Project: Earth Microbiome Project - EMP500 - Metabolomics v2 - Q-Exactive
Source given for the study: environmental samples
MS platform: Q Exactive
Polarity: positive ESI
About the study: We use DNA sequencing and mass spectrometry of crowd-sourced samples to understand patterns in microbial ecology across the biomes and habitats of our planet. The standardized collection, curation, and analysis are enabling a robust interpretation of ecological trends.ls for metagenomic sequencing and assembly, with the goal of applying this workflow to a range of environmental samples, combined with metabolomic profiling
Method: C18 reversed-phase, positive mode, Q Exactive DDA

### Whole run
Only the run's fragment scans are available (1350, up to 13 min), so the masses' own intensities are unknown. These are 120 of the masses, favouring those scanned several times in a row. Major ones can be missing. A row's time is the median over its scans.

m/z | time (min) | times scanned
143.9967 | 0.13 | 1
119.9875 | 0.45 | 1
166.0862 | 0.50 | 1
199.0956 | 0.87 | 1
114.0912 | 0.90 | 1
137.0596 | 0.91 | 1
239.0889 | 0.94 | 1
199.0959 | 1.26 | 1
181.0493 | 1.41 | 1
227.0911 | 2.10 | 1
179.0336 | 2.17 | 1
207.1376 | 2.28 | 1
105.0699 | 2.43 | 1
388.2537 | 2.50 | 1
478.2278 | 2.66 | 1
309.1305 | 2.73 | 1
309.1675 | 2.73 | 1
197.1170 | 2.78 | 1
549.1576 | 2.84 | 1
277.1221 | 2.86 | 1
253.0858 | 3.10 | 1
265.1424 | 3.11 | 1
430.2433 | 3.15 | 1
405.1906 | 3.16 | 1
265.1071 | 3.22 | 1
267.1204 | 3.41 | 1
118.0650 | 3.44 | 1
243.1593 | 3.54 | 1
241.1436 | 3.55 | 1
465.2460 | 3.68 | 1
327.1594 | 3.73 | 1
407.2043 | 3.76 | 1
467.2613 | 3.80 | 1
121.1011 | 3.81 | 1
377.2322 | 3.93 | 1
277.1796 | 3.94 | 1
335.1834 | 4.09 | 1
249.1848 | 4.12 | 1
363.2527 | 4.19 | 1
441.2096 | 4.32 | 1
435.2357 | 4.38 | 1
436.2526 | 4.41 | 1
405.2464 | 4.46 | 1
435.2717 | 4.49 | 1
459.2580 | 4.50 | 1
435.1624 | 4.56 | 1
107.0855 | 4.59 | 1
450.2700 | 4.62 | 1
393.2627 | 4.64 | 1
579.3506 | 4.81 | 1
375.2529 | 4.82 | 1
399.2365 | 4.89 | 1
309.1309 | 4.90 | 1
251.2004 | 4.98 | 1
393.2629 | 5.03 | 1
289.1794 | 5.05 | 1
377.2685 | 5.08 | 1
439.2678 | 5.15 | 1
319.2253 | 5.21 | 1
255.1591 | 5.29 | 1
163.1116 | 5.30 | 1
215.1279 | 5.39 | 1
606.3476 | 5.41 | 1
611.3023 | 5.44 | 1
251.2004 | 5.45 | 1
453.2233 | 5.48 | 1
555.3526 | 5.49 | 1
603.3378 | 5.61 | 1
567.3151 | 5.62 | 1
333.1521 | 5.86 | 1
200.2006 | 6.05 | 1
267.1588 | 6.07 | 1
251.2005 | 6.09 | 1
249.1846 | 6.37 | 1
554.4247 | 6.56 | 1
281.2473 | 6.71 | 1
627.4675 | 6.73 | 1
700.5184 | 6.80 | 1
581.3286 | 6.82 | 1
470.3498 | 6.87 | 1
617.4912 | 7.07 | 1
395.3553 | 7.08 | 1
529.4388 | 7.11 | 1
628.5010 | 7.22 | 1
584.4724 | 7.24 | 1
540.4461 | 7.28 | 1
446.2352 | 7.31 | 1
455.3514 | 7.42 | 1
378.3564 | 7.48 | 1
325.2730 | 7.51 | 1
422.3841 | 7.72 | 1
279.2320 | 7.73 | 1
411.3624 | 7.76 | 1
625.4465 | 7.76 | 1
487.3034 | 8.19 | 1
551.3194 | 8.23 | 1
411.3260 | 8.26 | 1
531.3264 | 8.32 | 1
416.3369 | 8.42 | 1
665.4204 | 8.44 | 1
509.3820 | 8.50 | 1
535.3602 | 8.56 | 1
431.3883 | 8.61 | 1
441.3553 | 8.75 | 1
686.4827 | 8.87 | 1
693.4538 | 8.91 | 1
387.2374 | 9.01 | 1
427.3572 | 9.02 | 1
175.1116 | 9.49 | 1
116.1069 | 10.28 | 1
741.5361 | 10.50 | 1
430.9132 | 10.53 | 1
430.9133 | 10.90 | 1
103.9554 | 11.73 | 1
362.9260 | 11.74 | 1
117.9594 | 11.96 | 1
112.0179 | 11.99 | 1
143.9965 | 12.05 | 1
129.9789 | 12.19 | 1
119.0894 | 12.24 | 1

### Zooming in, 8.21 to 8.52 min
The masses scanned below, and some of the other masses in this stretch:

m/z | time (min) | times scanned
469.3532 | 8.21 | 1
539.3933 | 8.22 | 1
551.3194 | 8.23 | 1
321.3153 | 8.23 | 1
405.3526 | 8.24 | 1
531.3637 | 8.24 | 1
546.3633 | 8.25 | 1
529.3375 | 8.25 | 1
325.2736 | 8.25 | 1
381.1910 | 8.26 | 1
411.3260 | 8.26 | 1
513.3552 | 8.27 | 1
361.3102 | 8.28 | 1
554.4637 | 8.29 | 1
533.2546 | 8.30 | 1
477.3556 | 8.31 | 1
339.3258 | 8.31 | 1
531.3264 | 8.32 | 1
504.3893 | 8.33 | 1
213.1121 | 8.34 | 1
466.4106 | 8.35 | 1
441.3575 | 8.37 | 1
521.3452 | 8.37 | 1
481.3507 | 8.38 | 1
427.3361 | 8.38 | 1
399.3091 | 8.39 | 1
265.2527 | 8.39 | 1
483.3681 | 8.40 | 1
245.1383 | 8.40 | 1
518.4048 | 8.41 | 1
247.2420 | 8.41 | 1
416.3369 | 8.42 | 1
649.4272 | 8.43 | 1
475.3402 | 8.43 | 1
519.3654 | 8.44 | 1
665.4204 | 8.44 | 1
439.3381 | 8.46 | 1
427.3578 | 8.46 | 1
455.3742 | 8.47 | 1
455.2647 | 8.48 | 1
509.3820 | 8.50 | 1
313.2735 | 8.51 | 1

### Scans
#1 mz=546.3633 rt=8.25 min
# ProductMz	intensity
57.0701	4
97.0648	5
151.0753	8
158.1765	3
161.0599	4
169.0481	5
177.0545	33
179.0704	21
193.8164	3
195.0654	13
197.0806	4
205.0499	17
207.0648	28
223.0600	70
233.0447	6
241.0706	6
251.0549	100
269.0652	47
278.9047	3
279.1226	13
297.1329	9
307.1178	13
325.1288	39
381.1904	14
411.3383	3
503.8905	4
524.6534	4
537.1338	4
Likely formula C28H48O9 ([M+NH4]+, ion C28H52NO9+).
Annotated peaks: 297.1329 = C15H21O6+ | 279.1226 = C15H19O5+ | 269.0652 = C12H13O7+ | 251.0549 = C12H11O6+ | 241.0706 = C11H13O6+ | 233.0447 = C12H9O5+ | 223.0600 = C11H11O5+ | 207.0648 = C11H11O4+ | 205.0499 = C11H9O4+ | 197.0806 = C10H13O4+ | 195.0654 = C10H11O4+ | 179.0704 = C10H11O3+ | 177.0545 = C10H9O3+ | 151.0753 = C9H11O2+ | 97.0648 = C6H9O+ | 57.0701 = C4H9+

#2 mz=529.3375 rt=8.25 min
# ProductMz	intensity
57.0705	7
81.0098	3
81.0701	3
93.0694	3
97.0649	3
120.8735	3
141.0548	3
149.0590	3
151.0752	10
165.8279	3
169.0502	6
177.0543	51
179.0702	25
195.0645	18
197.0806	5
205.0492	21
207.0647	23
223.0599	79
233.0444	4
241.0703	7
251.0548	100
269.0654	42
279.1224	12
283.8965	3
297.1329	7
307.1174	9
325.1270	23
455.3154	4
Elutes with scan 1, and the two masses fit one molecule, C28H48O9, as [M+NH4]+ there and [M+H]+ here. So this ion is probably C28H49O9+.
Annotated peaks: 297.1329 = C15H21O6+ | 279.1224 = C15H19O5+ | 269.0654 = C12H13O7+ | 251.0548 = C12H11O6+ | 241.0703 = C11H13O6+ | 223.0599 = C11H11O5+ | 207.0647 = C11H11O4+ | 205.0492 = C11H9O4+ | 197.0806 = C10H13O4+ | 195.0645 = C10H11O4+ | 179.0702 = C10H11O3+ | 177.0543 = C10H9O3+ | 169.0502 = C8H9O4+ | 151.0752 = C9H11O2+ | 57.0705 = C4H9+

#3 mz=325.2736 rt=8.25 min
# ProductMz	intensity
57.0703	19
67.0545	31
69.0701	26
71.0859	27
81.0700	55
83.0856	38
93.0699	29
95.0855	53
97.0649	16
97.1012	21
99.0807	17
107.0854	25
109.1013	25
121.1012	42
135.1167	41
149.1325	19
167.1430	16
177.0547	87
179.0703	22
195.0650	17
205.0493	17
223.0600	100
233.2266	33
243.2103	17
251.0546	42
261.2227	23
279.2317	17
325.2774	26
Ion formula probably C20H37O3+.
Annotated peaks: 279.2317 = C18H31O2+ (C2H6O lost) | 243.2103 = C18H27+ | 233.2266 = C17H29+ (C3H8O3 lost) | 167.1430 = C11H19O+ | 149.1325 = C11H17+ | 135.1167 = C10H15+ | 109.1013 = C8H13+ | 107.0854 = C8H11+ | 99.0807 = C6H11O+ | 97.1012 = C7H13+ | 97.0649 = C6H9O+ | 95.0855 = C7H11+ | 93.0699 = C7H9+ | 83.0856 = C6H11+ | 81.0700 = C6H9+ | 71.0859 = C5H11+ | 69.0701 = C5H9+ | 67.0545 = C5H7+ | 57.0703 = C4H9+

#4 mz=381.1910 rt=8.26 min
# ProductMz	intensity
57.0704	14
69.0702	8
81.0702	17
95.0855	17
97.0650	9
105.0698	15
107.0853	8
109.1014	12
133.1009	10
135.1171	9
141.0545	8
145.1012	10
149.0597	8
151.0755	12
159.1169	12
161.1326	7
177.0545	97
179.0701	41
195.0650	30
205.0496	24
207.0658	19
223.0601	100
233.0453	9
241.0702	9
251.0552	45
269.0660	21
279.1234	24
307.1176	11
Ion formula probably C20H29O7+.
Annotated peaks: 307.1176 = C16H19O6+ (C4H10O lost) | 279.1234 = C15H19O5+ | 269.0660 = C12H13O7+ | 251.0552 = C12H11O6+ | 241.0702 = C11H13O6+ | 223.0601 = C11H11O5+ | 207.0658 = C11H11O4+ | 205.0496 = C11H9O4+ | 195.0650 = C10H11O4+ | 179.0701 = C10H11O3+ | 177.0545 = C10H9O3+ | 161.1326 = C12H17+ | 159.1169 = C12H15+ | 151.0755 = C9H11O2+ | 149.0597 = C9H9O2+ | 145.1012 = C11H13+ | 141.0545 = C7H9O3+ | 135.1171 = C10H15+ | 133.1009 = C10H13+ | 109.1014 = C8H13+ | 107.0853 = C8H11+ | 105.0698 = C8H9+ | 97.0650 = C6H9O+ | 95.0855 = C7H11+ | 81.0702 = C6H9+ | 69.0702 = C5H9+ | 57.0704 = C4H9+

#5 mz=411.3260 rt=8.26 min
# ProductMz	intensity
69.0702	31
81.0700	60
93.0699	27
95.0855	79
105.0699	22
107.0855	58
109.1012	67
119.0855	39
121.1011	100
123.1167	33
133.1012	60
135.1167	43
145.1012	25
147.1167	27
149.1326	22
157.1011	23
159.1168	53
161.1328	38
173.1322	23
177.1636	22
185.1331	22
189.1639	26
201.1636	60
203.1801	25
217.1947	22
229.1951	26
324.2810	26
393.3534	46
Ranked ion formulas (unconfirmed): C28H43O2+, score 0.88. Under C28H43O2+: peaks explained: 229.1951 C17H25+, 217.1947 C16H25+, 203.1801 C15H23+, 201.1636 C15H21+, 189.1639 C14H21+, 185.1331 C14H17+, 177.1636 C13H21+, 173.1322 C13H17+, 161.1328 C12H17+, 159.1168 C12H15+, 157.1011 C12H13+, 149.1326 C11H17+, 147.1167 C11H15+, 145.1012 C11H13+, 135.1167 C10H15+, 133.1012 C10H13+, 123.1167 C9H15+, 119.0855 C9H11+, 109.1012 C8H13+, 107.0855 C8H11+, 105.0699 C8H9+, 95.0855 C7H11+, 93.0699 C7H9+, 81.0700 C6H9+, 69.0702 C5H9+. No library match.

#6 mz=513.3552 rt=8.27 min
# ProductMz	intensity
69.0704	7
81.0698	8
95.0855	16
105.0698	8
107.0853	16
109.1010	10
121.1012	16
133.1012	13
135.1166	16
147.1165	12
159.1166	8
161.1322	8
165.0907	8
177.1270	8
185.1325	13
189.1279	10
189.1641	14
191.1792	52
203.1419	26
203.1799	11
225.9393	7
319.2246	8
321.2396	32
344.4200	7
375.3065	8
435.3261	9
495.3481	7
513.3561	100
Ion formula probably C30H50NaO5+.
Annotated peaks: 513.3561 = C30H50NaO5+ precursor | 435.3261 = C30H43O2+ | 321.2396 = C18H34NaO3+ | 319.2246 = C18H32NaO3+ | 203.1799 = C15H23+ | 191.1792 = C14H23+ | 189.1641 = C14H21+ | 189.1279 = C13H17O+ | 185.1325 = C14H17+ | 177.1270 = C12H17O+ | 165.0907 = C10H13O2+ | 161.1322 = C12H17+ | 159.1166 = C12H15+ | 147.1165 = C11H15+ | 135.1166 = C10H15+ | 133.1012 = C10H13+ | 109.1010 = C8H13+ | 107.0853 = C8H11+ | 105.0698 = C8H9+ | 95.0855 = C7H11+ | 81.0698 = C6H9+ | 69.0704 = C5H9+

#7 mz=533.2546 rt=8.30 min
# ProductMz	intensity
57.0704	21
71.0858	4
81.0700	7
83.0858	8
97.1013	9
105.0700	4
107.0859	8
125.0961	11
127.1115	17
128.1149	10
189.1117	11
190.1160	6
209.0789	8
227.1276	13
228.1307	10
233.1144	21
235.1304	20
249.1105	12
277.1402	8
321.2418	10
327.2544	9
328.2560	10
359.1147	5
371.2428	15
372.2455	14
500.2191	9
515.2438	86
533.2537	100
Likely formula C33H32N4O3 ([M+H]+, ion C33H33N4O3+). Likely class: Tetrapyrroles and derivatives. This scan alone may not settle the call.
Annotated peaks: 533.2537 = C33H33N4O3+ precursor | 515.2438 = C33H31N4O2+ (H2O lost) | 500.2191 = C32H28N4O2+• | 359.1147 = C20H15N4O3+ | 249.1105 = C12H15N3O3+• | 235.1304 = C12H17N3O2+• | 127.1115 = C8H15O+ | 125.0961 = C8H13O+ | 107.0859 = C8H11+ | 105.0700 = C8H9+ | 97.1013 = C7H13+ | 83.0858 = C6H11+ | 81.0700 = C6H9+ | 71.0858 = C5H11+ | 57.0704 = C4H9+

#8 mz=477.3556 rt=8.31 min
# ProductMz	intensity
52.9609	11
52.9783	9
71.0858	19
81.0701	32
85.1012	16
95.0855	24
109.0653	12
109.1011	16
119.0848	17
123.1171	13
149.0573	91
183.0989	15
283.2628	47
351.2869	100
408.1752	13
Small ions: 123.1171 C9H15+, 109.1011 C8H13+, 95.0855 C7H11+, 85.1012 C6H13+, 81.0701 C6H9+, 71.0858 C5H11+. No confident formula. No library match.

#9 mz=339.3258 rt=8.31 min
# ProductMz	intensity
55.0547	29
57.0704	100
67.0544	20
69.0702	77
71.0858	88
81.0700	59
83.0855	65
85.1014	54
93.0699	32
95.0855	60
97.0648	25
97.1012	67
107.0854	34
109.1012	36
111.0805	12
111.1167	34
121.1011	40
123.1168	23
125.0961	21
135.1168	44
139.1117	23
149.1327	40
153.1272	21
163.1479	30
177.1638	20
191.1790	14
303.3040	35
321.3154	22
Likely formula C22H44O3 ([M+H-H2O]+, ion C22H43O2+). Likely class: Fatty Acyls.
Annotated peaks: 321.3154 = C22H41O+ (H2O lost) | 303.3040 = C22H39+ (2 H2O lost) | 177.1638 = C13H21+ | 163.1479 = C12H19+ | 153.1272 = C10H17O+ | 149.1327 = C11H17+ | 139.1117 = C9H15O+ | 135.1168 = C10H15+ | 125.0961 = C8H13O+ | 123.1168 = C9H15+ | 111.1167 = C8H15+ | 111.0805 = C7H11O+ | 109.1012 = C8H13+ | 107.0854 = C8H11+ | 97.1012 = C7H13+ | 97.0648 = C6H9O+ | 95.0855 = C7H11+ | 93.0699 = C7H9+ | 85.1014 = C6H13+ | 83.0855 = C6H11+ | 81.0700 = C6H9+ | 71.0858 = C5H11+ | 69.0702 = C5H9+ | 67.0544 = C5H7+ | 57.0704 = C4H9+ | 55.0547 = C4H7+

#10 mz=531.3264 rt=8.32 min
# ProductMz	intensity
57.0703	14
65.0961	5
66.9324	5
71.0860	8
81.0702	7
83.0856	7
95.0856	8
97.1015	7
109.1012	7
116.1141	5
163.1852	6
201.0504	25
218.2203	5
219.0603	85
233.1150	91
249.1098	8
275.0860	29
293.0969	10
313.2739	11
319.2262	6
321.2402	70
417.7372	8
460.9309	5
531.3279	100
Small ions: 109.1012 C8H13+, 97.1015 C7H13+, 95.0856 C7H11+, 83.0856 C6H11+, 81.0702 C6H9+, 57.0703 C4H9+. No confident formula. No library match.

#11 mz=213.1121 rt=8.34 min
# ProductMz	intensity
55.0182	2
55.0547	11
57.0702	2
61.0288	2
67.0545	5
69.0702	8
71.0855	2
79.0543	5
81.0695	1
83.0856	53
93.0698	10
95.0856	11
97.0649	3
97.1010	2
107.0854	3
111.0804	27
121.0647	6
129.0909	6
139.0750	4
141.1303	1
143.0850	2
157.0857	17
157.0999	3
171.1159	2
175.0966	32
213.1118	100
Likely formula C11H16O4 ([M+H]+, ion C11H17O4+).
Annotated peaks: 213.1118 = C11H17O4+ precursor | 175.0966 = C8H15O4+ (C3H2 lost) | 157.0857 = C8H13O3+ (C3H4O lost) | 139.0750 = C8H11O2+ (C3H6O2 lost) | 129.0909 = C7H13O2+ (C4H4O2 lost) | 121.0647 = C8H9O+ (C3H8O3 lost) | 111.0804 = C7H11O+ | 107.0854 = C8H11+ | 97.1010 = C7H13+ | 97.0649 = C6H9O+ | 95.0856 = C7H11+ | 93.0698 = C7H9+ | 83.0856 = C6H11+ | 79.0543 = C6H7+ | 69.0702 = C5H9+ | 67.0545 = C5H7+ | 55.0547 = C4H7+
Chance of each structure: 15% 8-oxo-8-prop-2-ynoxyoctanoic acid, C#CCOC(=O)CCCCCCC(=O)O as [M+H]+ | 7% 8-(oxiran-2-ylmethoxy)-8-oxooctanoic acid, O=C(O)CCCCCCC(=O)OCC1CO1 as [M+H-H2O]+ | 78% other

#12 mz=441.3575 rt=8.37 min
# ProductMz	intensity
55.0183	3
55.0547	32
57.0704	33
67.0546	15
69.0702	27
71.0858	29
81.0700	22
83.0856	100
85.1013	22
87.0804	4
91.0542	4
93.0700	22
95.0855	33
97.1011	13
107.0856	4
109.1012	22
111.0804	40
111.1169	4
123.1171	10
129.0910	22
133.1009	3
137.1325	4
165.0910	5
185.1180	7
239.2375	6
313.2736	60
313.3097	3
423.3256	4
Ion formula probably C26H49O5+. This ion alone may not settle the call.
Annotated peaks: 313.2736 = C19H37O3+ | 239.2375 = C16H31O+ | 185.1180 = C10H17O3+ | 165.0910 = C10H13O2+ | 137.1325 = C10H17+ | 129.0910 = C7H13O2+ | 123.1171 = C9H15+ | 111.0804 = C7H11O+ | 109.1012 = C8H13+ | 107.0856 = C8H11+ | 97.1011 = C7H13+ | 95.0855 = C7H11+ | 93.0700 = C7H9+ | 85.1013 = C6H13+ | 83.0856 = C6H11+ | 81.0700 = C6H9+ | 71.0858 = C5H11+ | 69.0702 = C5H9+ | 67.0546 = C5H7+ | 57.0704 = C4H9+ | 55.0547 = C4H7+

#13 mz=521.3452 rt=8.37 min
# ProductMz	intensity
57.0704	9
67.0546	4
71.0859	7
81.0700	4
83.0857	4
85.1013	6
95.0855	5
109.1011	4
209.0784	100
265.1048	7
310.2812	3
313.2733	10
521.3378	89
Small ions: 95.0855 C7H11+, 85.1013 C6H13+, 71.0859 C5H11+, 57.0704 C4H9+. Ranked ion formulas (unconfirmed): C28H50NaO7+, score 0.08. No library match.

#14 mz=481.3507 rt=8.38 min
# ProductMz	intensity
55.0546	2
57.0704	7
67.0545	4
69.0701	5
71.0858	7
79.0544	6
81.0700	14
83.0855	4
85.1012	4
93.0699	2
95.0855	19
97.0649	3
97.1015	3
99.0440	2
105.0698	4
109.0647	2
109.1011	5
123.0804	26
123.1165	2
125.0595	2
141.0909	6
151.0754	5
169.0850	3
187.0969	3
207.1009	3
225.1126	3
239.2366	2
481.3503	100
Ion formula probably C28H49O6+.
Annotated peaks: 481.3503 = C28H49O6+ precursor | 239.2366 = C16H31O+ | 225.1126 = C12H17O4+ | 207.1009 = C12H15O3+ | 187.0969 = C9H15O4+ | 169.0850 = C9H13O3+ | 151.0754 = C9H11O2+ | 141.0909 = C8H13O2+ | 125.0595 = C7H9O2+ | 123.1165 = C9H15+ | 123.0804 = C8H11O+ | 109.1011 = C8H13+ | 109.0647 = C7H9O+ | 105.0698 = C8H9+ | 99.0440 = C5H7O2+ | 97.1015 = C7H13+ | 97.0649 = C6H9O+ | 95.0855 = C7H11+ | 93.0699 = C7H9+ | 85.1012 = C6H13+ | 83.0855 = C6H11+ | 81.0700 = C6H9+ | 79.0544 = C6H7+ | 71.0858 = C5H11+ | 69.0701 = C5H9+ | 67.0545 = C5H7+ | 57.0704 = C4H9+ | 55.0546 = C4H7+

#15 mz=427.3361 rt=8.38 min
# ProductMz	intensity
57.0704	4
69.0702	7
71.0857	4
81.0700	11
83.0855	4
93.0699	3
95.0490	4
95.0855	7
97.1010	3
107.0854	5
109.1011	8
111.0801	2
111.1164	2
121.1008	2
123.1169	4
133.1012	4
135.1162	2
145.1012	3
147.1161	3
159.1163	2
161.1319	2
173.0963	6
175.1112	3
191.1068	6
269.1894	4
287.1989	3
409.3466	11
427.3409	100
Small ions: 161.1319 C12H17+, 159.1163 C12H15+, 145.1012 C11H13+, 135.1162 C10H15+, 133.1012 C10H13+, 123.1169 C9H15+, 111.1164 C8H15+, 111.0801 C7H11O+, 109.1011 C8H13+, 107.0854 C8H11+, 97.1010 C7H13+, 95.0855 C7H11+, 95.0490 C6H7O+, 93.0699 C7H9+, 83.0855 C6H11+, 81.0700 C6H9+, 71.0857 C5H11+, 69.0702 C5H9+. No confident formula. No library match.

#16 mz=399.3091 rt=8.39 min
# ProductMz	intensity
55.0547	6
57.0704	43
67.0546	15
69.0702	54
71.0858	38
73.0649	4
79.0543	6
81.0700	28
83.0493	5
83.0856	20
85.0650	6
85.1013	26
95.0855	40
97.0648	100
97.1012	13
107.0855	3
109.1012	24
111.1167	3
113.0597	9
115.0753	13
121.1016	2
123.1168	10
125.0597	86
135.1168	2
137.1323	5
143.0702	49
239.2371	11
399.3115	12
Ion formula probably C23H43O5+.
Annotated peaks: 399.3115 = C23H43O5+ precursor | 239.2371 = C16H31O+ | 143.0702 = C7H11O3+ | 137.1323 = C10H17+ | 125.0597 = C7H9O2+ | 123.1168 = C9H15+ | 115.0753 = C6H11O2+ | 113.0597 = C6H9O2+ | 109.1012 = C8H13+ | 97.1012 = C7H13+ | 97.0648 = C6H9O+ | 95.0855 = C7H11+ | 85.1013 = C6H13+ | 85.0650 = C5H9O+ | 83.0856 = C6H11+ | 83.0493 = C5H7O+ | 81.0700 = C6H9+ | 79.0543 = C6H7+ | 71.0858 = C5H11+ | 69.0702 = C5H9+ | 67.0546 = C5H7+ | 57.0704 = C4H9+ | 55.0547 = C4H7+

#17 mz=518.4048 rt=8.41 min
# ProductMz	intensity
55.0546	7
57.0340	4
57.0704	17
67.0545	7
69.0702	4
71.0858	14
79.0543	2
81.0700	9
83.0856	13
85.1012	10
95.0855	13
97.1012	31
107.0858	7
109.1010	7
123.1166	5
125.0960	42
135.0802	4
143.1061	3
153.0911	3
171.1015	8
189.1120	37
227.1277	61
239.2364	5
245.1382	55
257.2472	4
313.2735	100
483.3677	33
Ion formula probably C28H56NO7+.
Annotated peaks: 483.3677 = C28H51O6+ (H2O + NH3 lost) | 313.2735 = C19H37O3+ | 257.2472 = C16H33O2+ | 245.1382 = C12H21O5+ | 239.2364 = C16H31O+ | 227.1277 = C12H19O4+ | 189.1120 = C9H17O4+ | 171.1015 = C9H15O3+ | 135.0802 = C9H11O+ | 125.0960 = C8H13O+ | 123.1166 = C9H15+ | 109.1010 = C8H13+ | 107.0858 = C8H11+ | 97.1012 = C7H13+ | 95.0855 = C7H11+ | 85.1012 = C6H13+ | 83.0856 = C6H11+ | 81.0700 = C6H9+ | 71.0858 = C5H11+ | 67.0545 = C5H7+ | 57.0704 = C4H9+ | 55.0546 = C4H7+

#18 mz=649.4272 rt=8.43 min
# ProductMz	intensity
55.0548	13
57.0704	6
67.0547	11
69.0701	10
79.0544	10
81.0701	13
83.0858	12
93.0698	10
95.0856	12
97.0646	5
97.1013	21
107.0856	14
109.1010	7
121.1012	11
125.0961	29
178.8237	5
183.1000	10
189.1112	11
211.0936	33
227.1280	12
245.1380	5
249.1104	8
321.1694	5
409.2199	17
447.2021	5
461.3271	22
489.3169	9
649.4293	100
Small ions: 125.0961 C8H13O+, 109.1010 C8H13+, 107.0856 C8H11+, 97.1013 C7H13+, 97.0646 C6H9O+, 95.0856 C7H11+, 93.0698 C7H9+, 83.0858 C6H11+, 81.0701 C6H9+, 79.0544 C6H7+, 69.0701 C5H9+, 67.0547 C5H7+. No confident formula. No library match.

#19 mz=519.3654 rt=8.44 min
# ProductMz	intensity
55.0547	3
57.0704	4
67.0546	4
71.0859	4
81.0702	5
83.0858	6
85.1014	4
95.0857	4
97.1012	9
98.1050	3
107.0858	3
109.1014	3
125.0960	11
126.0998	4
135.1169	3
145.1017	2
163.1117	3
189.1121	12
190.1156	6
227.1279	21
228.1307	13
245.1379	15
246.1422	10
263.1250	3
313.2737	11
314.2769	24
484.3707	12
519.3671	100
Small ions: 163.1117 C11H15O+, 135.1169 C10H15+, 125.0960 C8H13O+, 109.1014 C8H13+, 107.0858 C8H11+, 97.1012 C7H13+, 95.0857 C7H11+, 85.1014 C6H13+, 83.0858 C6H11+, 81.0702 C6H9+, 71.0859 C5H11+, 67.0546 C5H7+, 55.0547 C4H7+. No confident formula. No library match.

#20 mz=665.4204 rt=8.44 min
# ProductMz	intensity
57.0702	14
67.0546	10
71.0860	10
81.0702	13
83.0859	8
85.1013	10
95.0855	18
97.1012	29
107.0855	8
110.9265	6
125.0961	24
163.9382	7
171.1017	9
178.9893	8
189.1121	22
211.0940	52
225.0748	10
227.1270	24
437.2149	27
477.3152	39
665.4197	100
Ion formula probably C35H62NaO10+.
Annotated peaks: 665.4197 = C35H62NaO10+ precursor | 437.2149 = C21H34NaO8+ | 227.1270 = C12H19O4+ | 225.0748 = C11H13O5+ | 211.0940 = C9H16NaO4+ | 189.1121 = C9H17O4+ | 171.1017 = C9H15O3+ | 125.0961 = C8H13O+ | 107.0855 = C8H11+ | 97.1012 = C7H13+ | 95.0855 = C7H11+ | 85.1013 = C6H13+ | 83.0859 = C6H11+ | 81.0702 = C6H9+ | 71.0860 = C5H11+ | 67.0546 = C5H7+ | 57.0702 = C4H9+

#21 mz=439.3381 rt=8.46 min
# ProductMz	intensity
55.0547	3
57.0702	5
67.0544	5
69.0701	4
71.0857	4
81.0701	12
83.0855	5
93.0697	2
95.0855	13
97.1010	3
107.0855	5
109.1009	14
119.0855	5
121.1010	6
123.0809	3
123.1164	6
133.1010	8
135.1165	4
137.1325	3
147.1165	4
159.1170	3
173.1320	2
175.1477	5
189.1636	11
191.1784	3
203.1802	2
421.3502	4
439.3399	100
Ranked ion formulas (unconfirmed): C30H47S+, score 0.54. Under C30H47S+: fragment formulas: 203.1802 C15H23+, 191.1784 C14H23+, 189.1636 C14H21+, 175.1477 C13H19+, 173.1320 C13H17+, 159.1170 C12H15+, 147.1165 C11H15+, 137.1325 C10H17+, 135.1165 C10H15+, 133.1010 C10H13+, 123.1164 C9H15+, 119.0855 C9H11+, 109.1009 C8H13+, 107.0855 C8H11+, 97.1010 C7H13+, 95.0855 C7H11+, 93.0697 C7H9+, 83.0855 C6H11+, 81.0701 C6H9+, 71.0857 C5H11+, 69.0701 C5H9+, 67.0544 C5H7+, 57.0702 C4H9+, 55.0547 C4H7+. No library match.

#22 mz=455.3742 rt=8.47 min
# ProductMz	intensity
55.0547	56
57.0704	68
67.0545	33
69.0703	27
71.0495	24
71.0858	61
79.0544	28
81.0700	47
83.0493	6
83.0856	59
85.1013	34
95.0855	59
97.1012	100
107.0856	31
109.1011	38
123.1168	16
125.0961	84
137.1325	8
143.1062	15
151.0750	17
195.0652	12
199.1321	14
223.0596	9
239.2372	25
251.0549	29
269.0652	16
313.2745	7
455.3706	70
Ion formula probably C27H51O5+. Likely class: Glycerolipids.
Annotated peaks: 455.3706 = C27H51O5+ precursor | 313.2745 = C19H37O3+ | 239.2372 = C16H31O+ | 199.1321 = C11H19O3+ | 151.0750 = C9H11O2+ | 143.1062 = C8H15O2+ | 137.1325 = C10H17+ | 125.0961 = C8H13O+ | 123.1168 = C9H15+ | 109.1011 = C8H13+ | 107.0856 = C8H11+ | 97.1012 = C7H13+ | 95.0855 = C7H11+ | 85.1013 = C6H13+ | 83.0856 = C6H11+ | 83.0493 = C5H7O+ | 81.0700 = C6H9+ | 79.0544 = C6H7+ | 71.0858 = C5H11+ | 71.0495 = C4H7O+ | 69.0703 = C5H9+ | 67.0545 = C5H7+ | 57.0704 = C4H9+ | 55.0547 = C4H7+

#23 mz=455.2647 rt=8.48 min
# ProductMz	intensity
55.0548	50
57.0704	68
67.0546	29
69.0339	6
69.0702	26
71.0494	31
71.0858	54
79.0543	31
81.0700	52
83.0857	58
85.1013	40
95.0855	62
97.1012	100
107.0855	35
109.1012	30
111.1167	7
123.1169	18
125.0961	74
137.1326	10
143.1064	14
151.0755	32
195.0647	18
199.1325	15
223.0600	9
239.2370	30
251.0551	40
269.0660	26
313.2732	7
Ion formula probably C24H39O8+.
Annotated peaks: 269.0660 = C12H13O7+ | 239.2370 = C16H31O+ | 223.0600 = C11H11O5+ | 199.1325 = C11H19O3+ | 195.0647 = C10H11O4+ | 151.0755 = C9H11O2+ | 143.1064 = C8H15O2+ | 137.1326 = C10H17+ | 125.0961 = C8H13O+ | 123.1169 = C9H15+ | 111.1167 = C8H15+ | 109.1012 = C8H13+ | 107.0855 = C8H11+ | 97.1012 = C7H13+ | 95.0855 = C7H11+ | 85.1013 = C6H13+ | 83.0857 = C6H11+ | 81.0700 = C6H9+ | 79.0543 = C6H7+ | 71.0858 = C5H11+ | 71.0494 = C4H7O+ | 69.0702 = C5H9+ | 69.0339 = C4H5O+ | 67.0546 = C5H7+ | 57.0704 = C4H9+ | 55.0548 = C4H7+

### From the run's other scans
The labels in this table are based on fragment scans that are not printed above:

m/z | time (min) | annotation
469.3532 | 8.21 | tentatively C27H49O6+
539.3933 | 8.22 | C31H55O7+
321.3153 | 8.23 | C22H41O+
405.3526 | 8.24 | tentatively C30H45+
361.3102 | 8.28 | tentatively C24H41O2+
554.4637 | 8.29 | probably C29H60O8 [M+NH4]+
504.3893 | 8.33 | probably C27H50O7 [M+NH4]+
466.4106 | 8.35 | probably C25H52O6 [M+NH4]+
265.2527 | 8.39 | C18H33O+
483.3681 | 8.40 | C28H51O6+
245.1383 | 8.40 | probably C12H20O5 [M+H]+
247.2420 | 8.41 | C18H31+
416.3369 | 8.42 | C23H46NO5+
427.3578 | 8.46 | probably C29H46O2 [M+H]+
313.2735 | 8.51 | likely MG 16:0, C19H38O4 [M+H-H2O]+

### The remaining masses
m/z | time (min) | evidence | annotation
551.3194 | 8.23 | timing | probably [M+Na]+ of the molecule that gives 546.3633 (C28H48O9)
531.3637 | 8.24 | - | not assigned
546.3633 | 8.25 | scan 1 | probably C28H48O9 [M+NH4]+
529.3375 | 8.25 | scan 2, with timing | probably [M+H]+ of the molecule that gives 546.3633 (C28H48O9)
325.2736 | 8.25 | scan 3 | tentatively C20H37O3+
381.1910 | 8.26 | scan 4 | tentatively C20H29O7+
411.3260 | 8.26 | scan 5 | not assigned
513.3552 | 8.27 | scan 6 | tentatively C30H50NaO5+
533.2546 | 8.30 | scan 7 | probably C33H32N4O3 [M+H]+
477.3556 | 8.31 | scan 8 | not assigned
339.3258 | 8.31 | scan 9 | probably C22H44O3 [M+H-H2O]+
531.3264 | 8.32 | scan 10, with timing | probably [M+2Na-H]+ of the molecule that gives 504.3893 (C27H50O7)
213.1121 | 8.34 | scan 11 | probably C11H16O4 [M+H]+
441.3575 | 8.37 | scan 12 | tentatively C26H49O5+
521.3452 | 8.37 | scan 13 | not assigned
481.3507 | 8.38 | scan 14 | tentatively C28H49O6+
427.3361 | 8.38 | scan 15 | not assigned
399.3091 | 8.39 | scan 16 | tentatively C23H43O5+
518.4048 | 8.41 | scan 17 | tentatively C28H56NO7+
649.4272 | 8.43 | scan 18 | not assigned
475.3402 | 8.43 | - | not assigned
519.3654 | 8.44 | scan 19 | not assigned
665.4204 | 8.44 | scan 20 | tentatively C35H62NaO10+
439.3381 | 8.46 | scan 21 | not assigned
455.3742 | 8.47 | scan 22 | tentatively C27H51O5+
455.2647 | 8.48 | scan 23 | tentatively C24H39O8+
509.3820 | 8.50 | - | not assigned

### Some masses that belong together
- At 8.25 min, 3 masses probably come from one molecule, C28H48O9: 546.3633 [M+NH4]+, 529.3375 [M+H]+ and 551.3194 [M+Na]+.
- At 8.33 min, 2 masses probably come from one molecule, C27H50O7: 504.3893 [M+NH4]+ and 531.3264 [M+2Na-H]+.